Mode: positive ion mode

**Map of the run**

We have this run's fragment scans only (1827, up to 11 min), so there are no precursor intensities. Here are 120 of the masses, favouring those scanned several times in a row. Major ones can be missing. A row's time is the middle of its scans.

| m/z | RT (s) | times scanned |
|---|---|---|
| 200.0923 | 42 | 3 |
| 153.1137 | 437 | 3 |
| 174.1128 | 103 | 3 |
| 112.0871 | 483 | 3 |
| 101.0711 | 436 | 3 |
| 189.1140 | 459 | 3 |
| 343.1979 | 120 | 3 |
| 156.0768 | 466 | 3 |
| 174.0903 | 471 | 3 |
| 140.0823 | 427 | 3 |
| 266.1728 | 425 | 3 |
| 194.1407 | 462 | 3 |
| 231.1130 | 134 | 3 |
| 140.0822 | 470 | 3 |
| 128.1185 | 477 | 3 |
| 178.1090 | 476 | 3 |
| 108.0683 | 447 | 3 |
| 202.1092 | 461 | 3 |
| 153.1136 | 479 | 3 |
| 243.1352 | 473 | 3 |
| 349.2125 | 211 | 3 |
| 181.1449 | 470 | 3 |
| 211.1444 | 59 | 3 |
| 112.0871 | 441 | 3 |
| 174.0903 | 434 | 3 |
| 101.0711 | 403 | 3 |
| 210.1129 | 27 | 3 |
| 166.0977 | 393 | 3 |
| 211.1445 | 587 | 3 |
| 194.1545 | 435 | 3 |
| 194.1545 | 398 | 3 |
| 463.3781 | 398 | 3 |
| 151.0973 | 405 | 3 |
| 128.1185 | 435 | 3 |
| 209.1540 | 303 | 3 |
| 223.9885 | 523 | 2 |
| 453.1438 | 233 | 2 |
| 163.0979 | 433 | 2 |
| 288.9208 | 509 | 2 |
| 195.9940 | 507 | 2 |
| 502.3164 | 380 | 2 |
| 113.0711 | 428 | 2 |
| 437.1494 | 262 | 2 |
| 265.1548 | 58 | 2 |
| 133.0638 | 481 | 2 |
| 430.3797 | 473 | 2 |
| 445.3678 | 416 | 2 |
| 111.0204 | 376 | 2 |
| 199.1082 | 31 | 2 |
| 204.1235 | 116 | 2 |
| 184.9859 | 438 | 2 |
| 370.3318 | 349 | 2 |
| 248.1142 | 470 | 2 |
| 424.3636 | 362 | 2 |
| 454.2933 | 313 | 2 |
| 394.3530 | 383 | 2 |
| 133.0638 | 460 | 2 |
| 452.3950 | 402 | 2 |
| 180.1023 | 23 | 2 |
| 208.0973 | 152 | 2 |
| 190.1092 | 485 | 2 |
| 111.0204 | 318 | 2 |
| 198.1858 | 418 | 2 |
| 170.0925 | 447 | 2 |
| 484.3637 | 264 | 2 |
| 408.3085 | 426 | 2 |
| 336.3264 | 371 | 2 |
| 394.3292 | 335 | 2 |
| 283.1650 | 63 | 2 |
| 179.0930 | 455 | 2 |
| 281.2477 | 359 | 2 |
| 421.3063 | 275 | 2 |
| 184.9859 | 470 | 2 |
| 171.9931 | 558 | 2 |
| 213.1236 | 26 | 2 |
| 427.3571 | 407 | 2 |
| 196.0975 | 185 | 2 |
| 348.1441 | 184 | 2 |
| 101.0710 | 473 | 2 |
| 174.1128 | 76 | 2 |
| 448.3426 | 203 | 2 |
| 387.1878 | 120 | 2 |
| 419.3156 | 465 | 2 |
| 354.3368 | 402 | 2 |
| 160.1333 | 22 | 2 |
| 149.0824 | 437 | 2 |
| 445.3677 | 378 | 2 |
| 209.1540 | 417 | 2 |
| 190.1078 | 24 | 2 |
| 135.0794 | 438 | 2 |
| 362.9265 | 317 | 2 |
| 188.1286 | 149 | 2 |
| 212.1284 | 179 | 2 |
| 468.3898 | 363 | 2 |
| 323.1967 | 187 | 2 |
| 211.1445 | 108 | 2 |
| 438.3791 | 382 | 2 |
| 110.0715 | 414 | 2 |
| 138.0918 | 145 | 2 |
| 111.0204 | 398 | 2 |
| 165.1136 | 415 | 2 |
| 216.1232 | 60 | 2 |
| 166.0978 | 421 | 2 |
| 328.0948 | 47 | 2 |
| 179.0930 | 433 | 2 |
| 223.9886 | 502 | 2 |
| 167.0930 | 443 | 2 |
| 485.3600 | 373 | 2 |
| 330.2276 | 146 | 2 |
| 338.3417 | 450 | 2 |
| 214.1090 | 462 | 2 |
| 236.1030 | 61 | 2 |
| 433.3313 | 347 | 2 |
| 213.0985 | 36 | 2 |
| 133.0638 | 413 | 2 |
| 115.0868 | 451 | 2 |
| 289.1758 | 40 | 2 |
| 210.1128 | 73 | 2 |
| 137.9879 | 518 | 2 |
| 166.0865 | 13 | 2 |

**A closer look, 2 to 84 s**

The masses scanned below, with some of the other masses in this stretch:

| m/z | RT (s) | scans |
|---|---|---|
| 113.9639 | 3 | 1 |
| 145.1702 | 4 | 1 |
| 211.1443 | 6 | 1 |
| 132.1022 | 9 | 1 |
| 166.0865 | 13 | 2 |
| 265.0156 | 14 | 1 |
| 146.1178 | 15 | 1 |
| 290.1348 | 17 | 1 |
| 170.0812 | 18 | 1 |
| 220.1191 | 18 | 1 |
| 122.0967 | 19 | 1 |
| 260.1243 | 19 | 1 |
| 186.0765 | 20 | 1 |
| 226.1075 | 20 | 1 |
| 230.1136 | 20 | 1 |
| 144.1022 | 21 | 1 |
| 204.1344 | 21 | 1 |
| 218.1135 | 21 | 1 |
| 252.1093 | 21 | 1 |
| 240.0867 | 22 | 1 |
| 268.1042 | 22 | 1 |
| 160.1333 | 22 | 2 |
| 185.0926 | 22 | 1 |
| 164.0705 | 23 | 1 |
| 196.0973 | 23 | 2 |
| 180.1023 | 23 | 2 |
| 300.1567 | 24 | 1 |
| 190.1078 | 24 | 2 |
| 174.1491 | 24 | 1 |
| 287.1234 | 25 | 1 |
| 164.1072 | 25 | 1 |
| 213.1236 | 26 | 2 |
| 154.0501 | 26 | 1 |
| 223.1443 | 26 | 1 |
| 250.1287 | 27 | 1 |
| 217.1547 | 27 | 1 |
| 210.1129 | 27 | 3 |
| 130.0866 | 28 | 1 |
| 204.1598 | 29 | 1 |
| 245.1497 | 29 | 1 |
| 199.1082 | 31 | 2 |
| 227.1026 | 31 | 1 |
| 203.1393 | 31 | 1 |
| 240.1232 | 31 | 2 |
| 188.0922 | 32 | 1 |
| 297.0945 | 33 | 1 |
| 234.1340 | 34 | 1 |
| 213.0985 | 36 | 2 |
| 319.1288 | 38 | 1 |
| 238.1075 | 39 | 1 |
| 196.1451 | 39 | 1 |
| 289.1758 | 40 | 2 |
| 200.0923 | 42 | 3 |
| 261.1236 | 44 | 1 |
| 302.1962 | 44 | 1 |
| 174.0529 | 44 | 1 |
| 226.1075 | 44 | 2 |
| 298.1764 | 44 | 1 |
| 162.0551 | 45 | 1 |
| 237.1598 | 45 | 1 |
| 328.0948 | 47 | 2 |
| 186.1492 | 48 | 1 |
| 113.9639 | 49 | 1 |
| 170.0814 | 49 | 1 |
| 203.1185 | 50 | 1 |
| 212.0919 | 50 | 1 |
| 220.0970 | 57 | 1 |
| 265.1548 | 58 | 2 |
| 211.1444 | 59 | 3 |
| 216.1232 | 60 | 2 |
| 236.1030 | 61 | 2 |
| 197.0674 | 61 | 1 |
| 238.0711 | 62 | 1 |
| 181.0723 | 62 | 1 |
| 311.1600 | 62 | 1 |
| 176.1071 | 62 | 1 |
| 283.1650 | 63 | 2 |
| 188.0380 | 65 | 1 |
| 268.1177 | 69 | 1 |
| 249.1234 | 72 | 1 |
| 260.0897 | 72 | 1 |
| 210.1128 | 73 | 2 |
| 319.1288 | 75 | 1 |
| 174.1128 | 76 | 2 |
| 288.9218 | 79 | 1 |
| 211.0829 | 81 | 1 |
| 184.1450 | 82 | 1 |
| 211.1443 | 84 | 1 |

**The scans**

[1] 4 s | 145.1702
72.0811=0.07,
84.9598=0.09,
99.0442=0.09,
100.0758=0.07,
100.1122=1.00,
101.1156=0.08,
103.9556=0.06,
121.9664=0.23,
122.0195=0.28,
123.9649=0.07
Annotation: Likely formula C8H20N2 ([M+H]+, ion C8H21N2+). (p = 0.93). Class: Organonitrogen compounds.
Peak formulas, by exact mass: 72.0811 = C4H10N+; 100.1122 = C6H14N+

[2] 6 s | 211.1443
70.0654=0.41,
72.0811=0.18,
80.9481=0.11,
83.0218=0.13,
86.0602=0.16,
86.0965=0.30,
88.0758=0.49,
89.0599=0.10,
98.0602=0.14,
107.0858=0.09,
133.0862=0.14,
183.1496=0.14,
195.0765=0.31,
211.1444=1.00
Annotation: Composition C11H19N2O2+; not identified further. (p = 0.99).
Peak formulas, by exact mass: 70.0654 = C4H8N+; 72.0811 = C4H10N+; 86.0602 = C4H8NO+; 86.0965 = C5H12N+; 88.0758 = C4H10NO+; 98.0602 = C5H8NO+; 107.0858 = C8H11+; 183.1496 = C10H19N2O+; 211.1444 = precursor

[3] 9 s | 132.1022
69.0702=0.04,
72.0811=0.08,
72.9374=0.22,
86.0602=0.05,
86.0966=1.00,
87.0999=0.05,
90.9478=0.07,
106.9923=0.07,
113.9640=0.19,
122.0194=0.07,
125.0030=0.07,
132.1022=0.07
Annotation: Likely formula C6H13NO2 ([M+H]+, ion C6H14NO2+). (p = 0.98).
Peak formulas, by exact mass: 69.0702 = C5H9+; 72.0811 = C4H10N+; 86.0602 = C4H8NO+; 86.0966 = C5H12N+; 132.1022 = precursor
Chance of each structure for C6H13NO2 [M+H]+: 29% Leucine, CC(C)CC(N)C(=O)O; 12% Isoleucine, CCC(C)C(N)C(=O)O; 5% Norleucine, CCCCC(N)C(=O)O; 54% not listed

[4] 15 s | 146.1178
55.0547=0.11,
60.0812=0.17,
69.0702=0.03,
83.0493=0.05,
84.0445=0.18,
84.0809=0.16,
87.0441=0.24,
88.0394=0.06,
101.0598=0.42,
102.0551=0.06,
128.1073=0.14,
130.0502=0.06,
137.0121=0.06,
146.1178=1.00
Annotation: Composition C7H16NO2+; not identified further. (p = 1.00).
Peak formulas, by exact mass: 55.0547 = C4H7+; 60.0812 = C3H10N+; 69.0702 = C5H9+; 83.0493 = C5H7O+; 84.0445 = C4H6NO+; 84.0809 = C5H10N+; 87.0441 = C4H7O2+; 88.0394 = C3H6NO2+; 101.0598 = C5H9O2+; 102.0551 = C4H8NO2+; 128.1073 = C7H14NO+; 146.1178 = precursor

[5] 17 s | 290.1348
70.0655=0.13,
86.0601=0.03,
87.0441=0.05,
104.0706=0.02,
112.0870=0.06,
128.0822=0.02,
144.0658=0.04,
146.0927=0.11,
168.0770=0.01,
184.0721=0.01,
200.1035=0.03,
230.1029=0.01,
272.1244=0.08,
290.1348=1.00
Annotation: Tentative composition C11H20N3O6+. (p = 0.77).
Peak formulas, by exact mass: 70.0655 = C4H8N+; 86.0601 = C4H8NO+; 87.0441 = C4H7O2+; 104.0706 = C4H10NO2+; 112.0870 = C5H10N3+; 128.0822 = C5H10N3O+; 144.0658 = C6H10NO3+; 146.0927 = C5H12N3O2+; 168.0770 = C7H10N3O2+; 200.1035 = C8H14N3O3+; 230.1029 = C10H16NO5+; 272.1244 = C11H18N3O5+; 290.1348 = precursor

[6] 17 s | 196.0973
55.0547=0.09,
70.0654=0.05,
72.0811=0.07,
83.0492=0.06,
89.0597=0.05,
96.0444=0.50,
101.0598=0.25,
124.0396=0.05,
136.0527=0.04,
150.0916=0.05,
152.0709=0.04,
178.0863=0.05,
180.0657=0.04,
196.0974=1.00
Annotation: Composition C10H14NO3+; not identified further. (p = 0.95).
Peak formulas, by exact mass: 55.0547 = C4H7+; 70.0654 = C4H8N+; 72.0811 = C4H10N+; 83.0492 = C5H7O+; 89.0597 = C4H9O2+; 96.0444 = C5H6NO+; 101.0598 = C5H9O2+; 124.0396 = C6H6NO2+; 150.0916 = C9H12NO+; 152.0709 = C8H10NO2+; 178.0863 = C10H12NO2+; 180.0657 = C9H10NO3+; 196.0974 = precursor

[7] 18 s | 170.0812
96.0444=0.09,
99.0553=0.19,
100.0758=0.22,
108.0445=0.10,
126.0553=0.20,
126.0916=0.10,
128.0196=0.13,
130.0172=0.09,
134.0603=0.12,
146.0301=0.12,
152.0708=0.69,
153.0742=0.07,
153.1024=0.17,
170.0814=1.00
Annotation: Composition C8H12NO3+; not identified further. (p = 0.99).
Peak formulas, by exact mass: 96.0444 = C5H6NO+; 100.0758 = C5H10NO+; 108.0445 = C6H6NO+; 126.0553 = C6H8NO2+; 126.0916 = C7H12NO+; 134.0603 = C8H8NO+; 152.0708 = C8H10NO2+; 170.0814 = precursor

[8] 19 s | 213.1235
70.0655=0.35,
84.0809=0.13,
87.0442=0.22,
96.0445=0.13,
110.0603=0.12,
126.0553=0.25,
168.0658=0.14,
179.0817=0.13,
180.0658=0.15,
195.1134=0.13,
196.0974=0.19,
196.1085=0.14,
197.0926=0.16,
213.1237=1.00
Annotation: Composition C10H17N2O3+; not identified further. (p = 0.98).
Peak formulas, by exact mass: 70.0655 = C4H8N+; 84.0809 = C5H10N+; 87.0442 = C4H7O2+; 96.0445 = C5H6NO+; 110.0603 = C6H8NO+; 126.0553 = C6H8NO2+; 168.0658 = C8H10NO3+; 179.0817 = C9H11N2O2+; 195.1134 = C10H15N2O2+; 196.0974 = C10H14NO3+; 197.0926 = C9H13N2O3+; 213.1237 = precursor

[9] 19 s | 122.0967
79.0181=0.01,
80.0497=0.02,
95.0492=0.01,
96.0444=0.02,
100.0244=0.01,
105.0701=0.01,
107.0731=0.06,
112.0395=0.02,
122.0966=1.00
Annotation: Likely formula C8H11N ([M+H]+, ion C8H12N+). (p = 0.99).
Peak formulas, by exact mass: 80.0497 = C5H6N+; 105.0701 = C8H9+; 107.0731 = C7H9N+•; 122.0966 = precursor
Chance of each structure for C8H11N [M+H]+: 35% 3,4-Dimethylaniline, Cc1ccc(N)cc1C; 4% 3,5-Xylidine, Cc1cc(C)cc(N)c1; 3% 2,4-Dimethylaniline, Cc1ccc(N)c(C)c1; 58% not listed

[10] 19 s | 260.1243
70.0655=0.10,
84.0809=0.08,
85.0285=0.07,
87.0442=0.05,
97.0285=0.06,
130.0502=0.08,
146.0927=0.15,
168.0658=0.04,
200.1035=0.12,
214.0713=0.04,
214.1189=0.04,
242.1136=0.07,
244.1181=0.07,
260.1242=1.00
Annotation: Likely formula C10H17N3O5 ([M+H]+, ion C10H18N3O5+). (p = 0.85).
Peak formulas, by exact mass: 70.0655 = C4H8N+; 84.0809 = C5H10N+; 85.0285 = C4H5O2+; 87.0442 = C4H7O2+; 97.0285 = C5H5O2+; 130.0502 = C5H8NO3+; 146.0927 = C5H12N3O2+; 168.0658 = C8H10NO3+; 200.1035 = C8H14N3O3+; 214.0713 = C9H12NO5+; 214.1189 = C9H16N3O3+; 242.1136 = C10H16N3O4+; 260.1242 = precursor

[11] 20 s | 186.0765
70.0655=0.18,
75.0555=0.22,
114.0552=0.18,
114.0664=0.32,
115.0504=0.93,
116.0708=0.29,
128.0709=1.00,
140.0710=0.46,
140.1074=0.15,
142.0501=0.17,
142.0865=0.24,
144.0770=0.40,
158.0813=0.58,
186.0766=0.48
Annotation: Composition C8H12NO4+; not identified further. (p = 1.00).
Peak formulas, by exact mass: 70.0655 = C4H8N+; 114.0552 = C5H8NO2+; 116.0708 = C5H10NO2+; 128.0709 = C6H10NO2+; 140.0710 = C7H10NO2+; 142.0501 = C6H8NO3+; 142.0865 = C7H12NO2+; 158.0813 = C7H12NO3+; 186.0766 = precursor
Chance of each structure for C8H11NO4 [M+H]+: 11% 1-(2-oxopropanoyl)pyrrolidine-2-carboxylic acid, CC(=O)C(=O)N1CCCC1C(=O)O; 89% not listed

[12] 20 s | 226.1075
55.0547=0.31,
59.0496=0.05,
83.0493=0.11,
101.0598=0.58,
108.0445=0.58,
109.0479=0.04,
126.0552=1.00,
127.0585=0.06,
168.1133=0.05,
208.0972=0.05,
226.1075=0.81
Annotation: Likely formula C11H15NO4 ([M+H]+, ion C11H16NO4+). (p = 0.85).
Peak formulas, by exact mass: 55.0547 = C4H7+; 59.0496 = C3H7O+; 83.0493 = C5H7O+; 101.0598 = C5H9O2+; 108.0445 = C6H6NO+; 126.0552 = C6H8NO2+; 208.0972 = C11H14NO3+; 226.1075 = precursor

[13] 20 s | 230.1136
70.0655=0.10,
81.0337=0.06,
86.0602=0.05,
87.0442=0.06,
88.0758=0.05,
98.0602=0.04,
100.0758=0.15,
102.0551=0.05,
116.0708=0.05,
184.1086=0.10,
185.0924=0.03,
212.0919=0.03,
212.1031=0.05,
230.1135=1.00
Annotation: Likely formula C9H15N3O4 ([M+H]+, ion C9H16N3O4+). (p = 0.74).
Peak formulas, by exact mass: 70.0655 = C4H8N+; 81.0337 = C5H5O+; 86.0602 = C4H8NO+; 87.0442 = C4H7O2+; 88.0758 = C4H10NO+; 98.0602 = C5H8NO+; 100.0758 = C5H10NO+; 102.0551 = C4H8NO2+; 116.0708 = C5H10NO2+; 184.1086 = C8H14N3O2+; 185.0924 = C8H13N2O3+; 212.1031 = C9H14N3O3+; 230.1135 = precursor

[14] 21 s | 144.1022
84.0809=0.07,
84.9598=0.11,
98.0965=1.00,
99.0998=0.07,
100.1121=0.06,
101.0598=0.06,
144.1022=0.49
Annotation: Composition C7H14NO2+; not identified further. (p = 1.00).
Peak formulas, by exact mass: 84.0809 = C5H10N+; 98.0965 = C6H12N+; 100.1121 = C6H14N+; 101.0598 = C5H9O2+; 144.1022 = precursor

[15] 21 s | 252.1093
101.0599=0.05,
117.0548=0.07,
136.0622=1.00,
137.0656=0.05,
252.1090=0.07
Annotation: C10H13N5O3, [M+H]+: Deoxyadenosine or an isomer (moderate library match). c1(N)ncnc2c1ncn2C1CC(O)C(CO)O1 The spectrum does not separate it from cordycepin (Nc1ncnc2c1ncn2C1OC(CO)CC1O).
Peak formulas, by exact mass: 117.0548 = C5H9O3+; 136.0622 = C5H6N5+; 252.1090 = precursor

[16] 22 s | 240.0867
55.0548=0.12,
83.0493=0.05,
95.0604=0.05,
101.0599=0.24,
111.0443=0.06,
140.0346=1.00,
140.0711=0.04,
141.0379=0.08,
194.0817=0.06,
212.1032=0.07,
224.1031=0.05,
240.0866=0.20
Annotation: Likely formula C11H13NO5 ([M+H]+, ion C11H14NO5+). (p = 0.95).
Peak formulas, by exact mass: 55.0548 = C4H7+; 83.0493 = C5H7O+; 101.0599 = C5H9O2+; 111.0443 = C6H7O2+; 140.0346 = C6H6NO3+; 140.0711 = C7H10NO2+; 194.0817 = C10H12NO3+; 240.0866 = precursor

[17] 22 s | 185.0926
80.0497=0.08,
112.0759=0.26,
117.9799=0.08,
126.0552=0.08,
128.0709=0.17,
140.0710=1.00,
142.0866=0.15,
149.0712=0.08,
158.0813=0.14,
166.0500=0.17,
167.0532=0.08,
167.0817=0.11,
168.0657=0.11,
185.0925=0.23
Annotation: Composition C8H13N2O3+; not identified further. (p = 0.98).
Peak formulas, by exact mass: 80.0497 = C5H6N+; 112.0759 = C6H10NO+; 126.0552 = C6H8NO2+; 128.0709 = C6H10NO2+; 140.0710 = C7H10NO2+; 142.0866 = C7H12NO2+; 149.0712 = C8H9N2O+; 158.0813 = C7H12NO3+; 167.0817 = C8H11N2O2+; 168.0657 = C8H10NO3+; 185.0925 = precursor

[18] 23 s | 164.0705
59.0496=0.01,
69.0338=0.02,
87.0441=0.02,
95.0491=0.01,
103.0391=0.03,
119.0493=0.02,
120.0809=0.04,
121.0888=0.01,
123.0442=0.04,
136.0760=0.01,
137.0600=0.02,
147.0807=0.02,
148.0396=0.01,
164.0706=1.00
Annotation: Composition C9H10NO2+; not identified further. (p = 0.97).
Peak formulas, by exact mass: 59.0496 = C3H7O+; 69.0338 = C4H5O+; 87.0441 = C4H7O2+; 95.0491 = C6H7O+; 119.0493 = C8H7O+; 120.0809 = C8H10N+; 123.0442 = C7H7O2+; 136.0760 = C8H10NO+; 137.0600 = C8H9O2+; 148.0396 = C8H6NO2+; 164.0706 = precursor

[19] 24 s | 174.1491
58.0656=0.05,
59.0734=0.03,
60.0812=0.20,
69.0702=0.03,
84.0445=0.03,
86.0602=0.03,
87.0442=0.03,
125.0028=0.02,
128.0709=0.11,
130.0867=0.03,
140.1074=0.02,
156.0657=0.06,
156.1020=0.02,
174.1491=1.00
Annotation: Composition C9H20NO2+; not identified further. (p = 1.00).
Peak formulas, by exact mass: 58.0656 = C3H8N+; 60.0812 = C3H10N+; 69.0702 = C5H9+; 84.0445 = C4H6NO+; 86.0602 = C4H8NO+; 87.0442 = C4H7O2+; 130.0867 = C6H12NO2+; 140.1074 = C8H14NO+; 174.1491 = precursor

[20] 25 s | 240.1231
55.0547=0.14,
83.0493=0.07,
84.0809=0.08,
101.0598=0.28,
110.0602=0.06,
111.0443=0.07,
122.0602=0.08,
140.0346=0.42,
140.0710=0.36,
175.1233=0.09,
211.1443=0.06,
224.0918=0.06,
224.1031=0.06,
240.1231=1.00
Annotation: Likely formula C12H17NO4 ([M+H]+, ion C12H18NO4+). (p = 0.71).
Peak formulas, by exact mass: 55.0547 = C4H7+; 83.0493 = C5H7O+; 84.0809 = C5H10N+; 101.0598 = C5H9O2+; 110.0602 = C6H8NO+; 111.0443 = C6H7O2+; 122.0602 = C7H8NO+; 140.0346 = C6H6NO3+; 140.0710 = C7H10NO2+; 224.0918 = C11H14NO4+; 240.1231 = precursor

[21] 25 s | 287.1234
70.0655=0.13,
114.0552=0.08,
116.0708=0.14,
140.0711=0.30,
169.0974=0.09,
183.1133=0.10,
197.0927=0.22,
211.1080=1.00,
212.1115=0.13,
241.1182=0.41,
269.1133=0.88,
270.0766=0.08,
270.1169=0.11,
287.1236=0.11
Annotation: Likely formula C12H18N2O6 ([M+H]+, ion C12H19N2O6+). (p = 0.80).
Peak formulas, by exact mass: 70.0655 = C4H8N+; 114.0552 = C5H8NO2+; 116.0708 = C5H10NO2+; 140.0711 = C7H10NO2+; 169.0974 = C8H13N2O2+; 183.1133 = C9H15N2O2+; 197.0927 = C9H13N2O3+; 211.1080 = C10H15N2O3+; 241.1182 = C11H17N2O4+; 269.1133 = C12H17N2O5+; 287.1236 = precursor

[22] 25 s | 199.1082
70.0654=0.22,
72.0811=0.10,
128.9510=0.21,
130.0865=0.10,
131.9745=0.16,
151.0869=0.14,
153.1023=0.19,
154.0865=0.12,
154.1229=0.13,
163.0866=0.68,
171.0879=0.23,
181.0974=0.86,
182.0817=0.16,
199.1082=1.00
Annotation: Composition C9H15N2O3+; not identified further. (p = 1.00).
Peak formulas, by exact mass: 70.0654 = C4H8N+; 72.0811 = C4H10N+; 130.0865 = C6H12NO2+; 151.0869 = C8H11N2O+; 153.1023 = C8H13N2O+; 154.0865 = C8H12NO2+; 163.0866 = C9H11N2O+; 181.0974 = C9H13N2O2+; 182.0817 = C9H12NO3+; 199.1082 = precursor

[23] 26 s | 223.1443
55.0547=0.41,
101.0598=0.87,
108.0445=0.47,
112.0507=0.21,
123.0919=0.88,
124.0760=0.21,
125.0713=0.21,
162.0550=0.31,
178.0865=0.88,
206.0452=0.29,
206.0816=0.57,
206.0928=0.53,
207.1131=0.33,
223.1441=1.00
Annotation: Composition C12H19N2O2+; not identified further. (p = 0.96).
Peak formulas, by exact mass: 55.0547 = C4H7+; 101.0598 = C5H9O2+; 108.0445 = C6H6NO+; 123.0919 = C7H11N2+; 124.0760 = C7H10NO+; 125.0713 = C6H9N2O+; 178.0865 = C10H12NO2+; 207.1131 = C11H15N2O2+; 223.1441 = precursor

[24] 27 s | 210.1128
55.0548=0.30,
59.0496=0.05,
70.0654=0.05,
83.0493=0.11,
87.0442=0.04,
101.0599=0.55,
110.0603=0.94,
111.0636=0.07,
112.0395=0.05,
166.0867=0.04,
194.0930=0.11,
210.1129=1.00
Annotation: Composition C11H16NO3+; not identified further. (p = 0.99).
Peak formulas, by exact mass: 55.0548 = C4H7+; 59.0496 = C3H7O+; 70.0654 = C4H8N+; 83.0493 = C5H7O+; 87.0442 = C4H7O2+; 101.0599 = C5H9O2+; 110.0603 = C6H8NO+; 112.0395 = C5H6NO2+; 166.0867 = C9H12NO2+; 210.1129 = precursor

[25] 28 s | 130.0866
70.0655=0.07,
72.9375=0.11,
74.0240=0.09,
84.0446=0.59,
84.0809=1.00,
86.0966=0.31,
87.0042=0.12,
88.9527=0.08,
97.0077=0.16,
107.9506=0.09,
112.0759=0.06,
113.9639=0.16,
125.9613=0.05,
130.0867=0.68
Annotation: Composition C6H12NO2+; not identified further. (p = 1.00).
Peak formulas, by exact mass: 70.0655 = C4H8N+; 74.0240 = C2H4NO2+; 84.0446 = C4H6NO+; 84.0809 = C5H10N+; 86.0966 = C5H12N+; 112.0759 = C6H10NO+; 130.0867 = precursor

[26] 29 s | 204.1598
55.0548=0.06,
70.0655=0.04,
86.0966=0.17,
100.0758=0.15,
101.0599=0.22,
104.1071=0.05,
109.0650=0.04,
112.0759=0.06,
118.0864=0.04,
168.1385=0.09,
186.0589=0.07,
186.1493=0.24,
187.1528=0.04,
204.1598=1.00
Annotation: Composition C10H22NO3+; not identified further. (p = 1.00).
Peak formulas, by exact mass: 55.0548 = C4H7+; 70.0655 = C4H8N+; 86.0966 = C5H12N+; 100.0758 = C5H10NO+; 101.0599 = C5H9O2+; 104.1071 = C5H14NO+; 109.0650 = C7H9O+; 112.0759 = C6H10NO+; 118.0864 = C5H12NO2+; 168.1385 = C10H18NO+; 186.1493 = C10H20NO2+; 204.1598 = precursor

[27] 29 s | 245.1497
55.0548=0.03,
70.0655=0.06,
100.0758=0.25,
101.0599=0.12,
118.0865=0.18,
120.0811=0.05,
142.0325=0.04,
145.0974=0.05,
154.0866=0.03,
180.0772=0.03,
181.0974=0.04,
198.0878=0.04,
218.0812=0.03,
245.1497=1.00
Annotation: Composition C11H21N2O4+; not identified further. (p = 0.99). Class: Carboxylic acids and derivatives.
Peak formulas, by exact mass: 55.0548 = C4H7+; 70.0655 = C4H8N+; 100.0758 = C5H10NO+; 101.0599 = C5H9O2+; 118.0865 = C5H12NO2+; 120.0811 = C8H10N+; 145.0974 = C6H13N2O2+; 154.0866 = C8H12NO2+; 181.0974 = C9H13N2O2+; 245.1497 = precursor

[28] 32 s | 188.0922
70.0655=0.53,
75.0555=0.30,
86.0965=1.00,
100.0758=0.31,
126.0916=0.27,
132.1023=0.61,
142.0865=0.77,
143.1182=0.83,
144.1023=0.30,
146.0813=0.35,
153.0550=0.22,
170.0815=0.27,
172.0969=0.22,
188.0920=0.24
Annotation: Likely formula C8H13NO4 ([M+H]+, ion C8H14NO4+). (p = 0.89).
Peak formulas, by exact mass: 70.0655 = C4H8N+; 86.0965 = C5H12N+; 100.0758 = C5H10NO+; 126.0916 = C7H12NO+; 132.1023 = C6H14NO2+; 142.0865 = C7H12NO2+; 144.1023 = C7H14NO2+; 146.0813 = C6H12NO3+; 153.0550 = C8H9O3+; 170.0815 = C8H12NO3+; 188.0920 = precursor
Chance of each structure for C8H13NO4 [M+H]+: 35% 2-amino-6,7-dioxooctanoic acid, CC(=O)C(=O)CCCC(N)C(=O)O; 3% CCC=C(CC(N)C(=O)O)C(=O)O; 62% not listed

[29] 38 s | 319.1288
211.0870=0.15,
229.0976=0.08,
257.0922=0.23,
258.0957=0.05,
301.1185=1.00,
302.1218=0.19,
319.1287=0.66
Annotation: Tentative composition C16H19N2O5+. (p = 0.81).
Peak formulas, by exact mass: 211.0870 = C13H11N2O+; 229.0976 = C13H13N2O2+; 257.0922 = C14H13N2O3+; 301.1185 = C16H17N2O4+; 319.1287 = precursor
Chance of each structure for C16H18N2O5 [M+H]+: 5% OCc1cc2c([nH]c3ccccc32)c(C(O)C(O)C(O)CO)n1; 5% 1-(1H-perimidin-2-yl)pentane-1,2,3,4,5-pentol, OCC(O)C(O)C(O)C(O)C1=Nc2cccc3cccc(c23)N1; 90% not listed

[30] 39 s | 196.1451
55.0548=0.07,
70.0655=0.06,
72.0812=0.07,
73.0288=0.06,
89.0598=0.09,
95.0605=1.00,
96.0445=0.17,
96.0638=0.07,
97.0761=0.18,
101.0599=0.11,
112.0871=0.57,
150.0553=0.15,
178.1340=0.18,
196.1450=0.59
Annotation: Likely formula C10H17N3O ([M+H]+, ion C10H18N3O+). (p = 0.94). Class: Fatty Acyls.
Peak formulas, by exact mass: 55.0548 = C4H7+; 70.0655 = C4H8N+; 72.0812 = C4H10N+; 95.0605 = C5H7N2+; 96.0445 = C5H6NO+; 97.0761 = C5H9N2+; 112.0871 = C5H10N3+; 178.1340 = C10H16N3+; 196.1450 = precursor

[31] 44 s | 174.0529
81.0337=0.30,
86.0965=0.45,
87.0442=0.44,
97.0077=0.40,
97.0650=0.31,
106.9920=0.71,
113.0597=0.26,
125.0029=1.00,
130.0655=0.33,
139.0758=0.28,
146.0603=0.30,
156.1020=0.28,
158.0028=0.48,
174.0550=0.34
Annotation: Small ions: 113.0597 C6H9O2+, 97.0650 C6H9O+, 81.0337 C5H5O+. No formula scored well. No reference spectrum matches.

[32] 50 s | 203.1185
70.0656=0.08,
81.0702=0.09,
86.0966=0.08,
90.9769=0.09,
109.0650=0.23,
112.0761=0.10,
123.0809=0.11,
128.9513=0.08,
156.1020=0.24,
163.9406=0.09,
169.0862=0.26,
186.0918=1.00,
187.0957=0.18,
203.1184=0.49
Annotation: Mass differences fit NH3 to 186.0918. Tentative formulas, best first: C12H15N2O+, score 0.89. The first would be C12H14N2O as [M+H]+. If C12H15N2O+: peaks explained: 186.0918 C12H12NO+, 123.0809 C8H11O+, 112.0761 C6H10NO+, 109.0650 C7H9O+, 81.0702 C6H9+, 70.0656 C4H8N+. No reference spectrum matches.

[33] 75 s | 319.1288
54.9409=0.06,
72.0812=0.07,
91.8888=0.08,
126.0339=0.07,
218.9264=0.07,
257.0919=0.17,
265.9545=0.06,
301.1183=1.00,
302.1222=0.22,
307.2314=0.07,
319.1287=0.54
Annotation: Tentative composition C16H19N2O5+. (p = 0.81).
Peak formulas, by exact mass: 72.0812 = C4H10N+; 257.0919 = C14H13N2O3+; 301.1183 = C16H17N2O4+; 319.1287 = precursor

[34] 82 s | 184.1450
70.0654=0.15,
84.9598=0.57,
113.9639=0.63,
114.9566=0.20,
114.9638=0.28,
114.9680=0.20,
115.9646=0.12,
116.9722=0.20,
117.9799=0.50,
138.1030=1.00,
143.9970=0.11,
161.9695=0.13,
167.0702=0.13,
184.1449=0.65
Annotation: Mass differences fit C2H6O to 138.1030. Small ions: 138.1030 C7H12N3+, 70.0654 C4H8N+. Possible markers: 70.0654 (proline immonium). No formula scored well. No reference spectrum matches.

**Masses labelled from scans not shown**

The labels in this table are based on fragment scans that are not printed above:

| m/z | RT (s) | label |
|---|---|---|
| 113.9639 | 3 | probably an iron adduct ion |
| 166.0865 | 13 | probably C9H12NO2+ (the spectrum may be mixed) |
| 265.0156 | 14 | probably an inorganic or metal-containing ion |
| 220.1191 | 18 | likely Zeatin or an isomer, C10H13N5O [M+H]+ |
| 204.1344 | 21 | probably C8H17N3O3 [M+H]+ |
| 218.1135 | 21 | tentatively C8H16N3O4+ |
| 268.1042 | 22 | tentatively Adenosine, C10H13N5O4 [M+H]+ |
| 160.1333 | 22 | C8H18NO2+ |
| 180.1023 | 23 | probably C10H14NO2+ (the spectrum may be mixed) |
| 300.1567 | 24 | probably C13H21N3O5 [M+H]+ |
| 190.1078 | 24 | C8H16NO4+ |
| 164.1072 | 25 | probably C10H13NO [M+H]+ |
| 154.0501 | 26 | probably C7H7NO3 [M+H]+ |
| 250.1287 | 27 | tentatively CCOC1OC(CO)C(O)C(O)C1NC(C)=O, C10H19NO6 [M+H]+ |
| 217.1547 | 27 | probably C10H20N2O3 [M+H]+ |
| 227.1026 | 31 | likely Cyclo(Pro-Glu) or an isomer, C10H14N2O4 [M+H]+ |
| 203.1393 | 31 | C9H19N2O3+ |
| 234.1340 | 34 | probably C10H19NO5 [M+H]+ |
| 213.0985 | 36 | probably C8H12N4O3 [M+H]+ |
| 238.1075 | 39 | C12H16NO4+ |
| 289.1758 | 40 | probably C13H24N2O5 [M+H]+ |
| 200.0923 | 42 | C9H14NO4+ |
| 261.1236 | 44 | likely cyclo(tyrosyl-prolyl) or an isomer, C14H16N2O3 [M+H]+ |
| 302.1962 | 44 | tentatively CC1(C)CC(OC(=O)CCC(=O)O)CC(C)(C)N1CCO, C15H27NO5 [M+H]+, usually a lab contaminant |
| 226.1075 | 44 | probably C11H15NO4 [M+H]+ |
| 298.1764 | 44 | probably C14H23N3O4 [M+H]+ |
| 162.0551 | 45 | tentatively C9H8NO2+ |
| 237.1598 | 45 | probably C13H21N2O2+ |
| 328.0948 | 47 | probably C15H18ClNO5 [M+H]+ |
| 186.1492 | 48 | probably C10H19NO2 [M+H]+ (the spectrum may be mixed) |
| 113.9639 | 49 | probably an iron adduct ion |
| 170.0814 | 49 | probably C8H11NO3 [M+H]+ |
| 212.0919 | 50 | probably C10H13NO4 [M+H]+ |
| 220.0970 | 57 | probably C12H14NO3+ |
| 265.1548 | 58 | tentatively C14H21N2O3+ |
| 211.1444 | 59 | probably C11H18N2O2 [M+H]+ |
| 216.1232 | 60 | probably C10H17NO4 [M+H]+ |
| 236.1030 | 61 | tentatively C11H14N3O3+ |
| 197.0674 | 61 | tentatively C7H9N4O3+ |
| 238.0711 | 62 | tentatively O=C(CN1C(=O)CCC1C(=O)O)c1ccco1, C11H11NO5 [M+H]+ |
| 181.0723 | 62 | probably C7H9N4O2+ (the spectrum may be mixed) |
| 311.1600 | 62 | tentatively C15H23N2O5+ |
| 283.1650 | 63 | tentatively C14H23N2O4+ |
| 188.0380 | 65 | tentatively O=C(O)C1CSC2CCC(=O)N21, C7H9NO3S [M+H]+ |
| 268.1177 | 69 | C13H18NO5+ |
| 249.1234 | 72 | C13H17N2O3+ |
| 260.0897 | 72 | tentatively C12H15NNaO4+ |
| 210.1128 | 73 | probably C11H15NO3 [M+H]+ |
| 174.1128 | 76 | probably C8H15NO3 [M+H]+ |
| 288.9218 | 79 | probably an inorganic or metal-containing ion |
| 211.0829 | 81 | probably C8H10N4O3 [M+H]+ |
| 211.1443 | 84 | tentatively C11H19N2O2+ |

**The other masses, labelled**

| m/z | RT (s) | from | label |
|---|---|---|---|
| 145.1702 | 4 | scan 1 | probably C8H20N2 [M+H]+ |
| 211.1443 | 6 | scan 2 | C11H19N2O2+ |
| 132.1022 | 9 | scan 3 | probably C6H13NO2 [M+H]+ |
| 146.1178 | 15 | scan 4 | C7H16NO2+ |
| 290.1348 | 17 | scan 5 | tentatively C11H20N3O6+ |
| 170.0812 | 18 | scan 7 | C8H12NO3+ |
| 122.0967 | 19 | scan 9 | probably C8H11N [M+H]+ |
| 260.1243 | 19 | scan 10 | probably C10H17N3O5 [M+H]+ |
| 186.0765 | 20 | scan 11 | C8H12NO4+ |
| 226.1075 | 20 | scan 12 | probably C11H15NO4 [M+H]+ |
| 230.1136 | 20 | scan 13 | probably C9H15N3O4 [M+H]+ |
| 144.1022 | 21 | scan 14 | C7H14NO2+ |
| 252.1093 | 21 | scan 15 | tentatively Deoxyadenosine or an isomer, C10H13N5O3 [M+H]+ |
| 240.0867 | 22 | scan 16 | probably C11H13NO5 [M+H]+ |
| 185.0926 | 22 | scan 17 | C8H13N2O3+ |
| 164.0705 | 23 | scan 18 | C9H10NO2+ |
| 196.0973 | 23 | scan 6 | C10H14NO3+ |
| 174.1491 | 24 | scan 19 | C9H20NO2+ |
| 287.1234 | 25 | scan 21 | probably C12H18N2O6 [M+H]+ |
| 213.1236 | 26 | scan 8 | C10H17N2O3+ |
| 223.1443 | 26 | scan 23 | C12H19N2O2+ |
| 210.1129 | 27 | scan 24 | C11H16NO3+ |
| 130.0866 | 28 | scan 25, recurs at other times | C6H12NO2+ (perhaps background, or a peak's tail) |
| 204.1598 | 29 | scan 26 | C10H22NO3+ |
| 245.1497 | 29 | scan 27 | C11H21N2O4+ |
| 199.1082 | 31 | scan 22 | C9H15N2O3+ |
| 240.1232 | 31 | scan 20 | probably C12H17NO4 [M+H]+ |
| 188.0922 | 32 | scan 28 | probably C8H13NO4 [M+H]+ |
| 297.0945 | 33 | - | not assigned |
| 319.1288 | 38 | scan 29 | tentatively C16H19N2O5+ |
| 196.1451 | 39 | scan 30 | probably C10H17N3O [M+H]+ |
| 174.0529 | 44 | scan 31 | not assigned |
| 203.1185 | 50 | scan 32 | not assigned |
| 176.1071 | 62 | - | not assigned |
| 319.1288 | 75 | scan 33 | tentatively C16H19N2O5+ |
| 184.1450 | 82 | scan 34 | not assigned |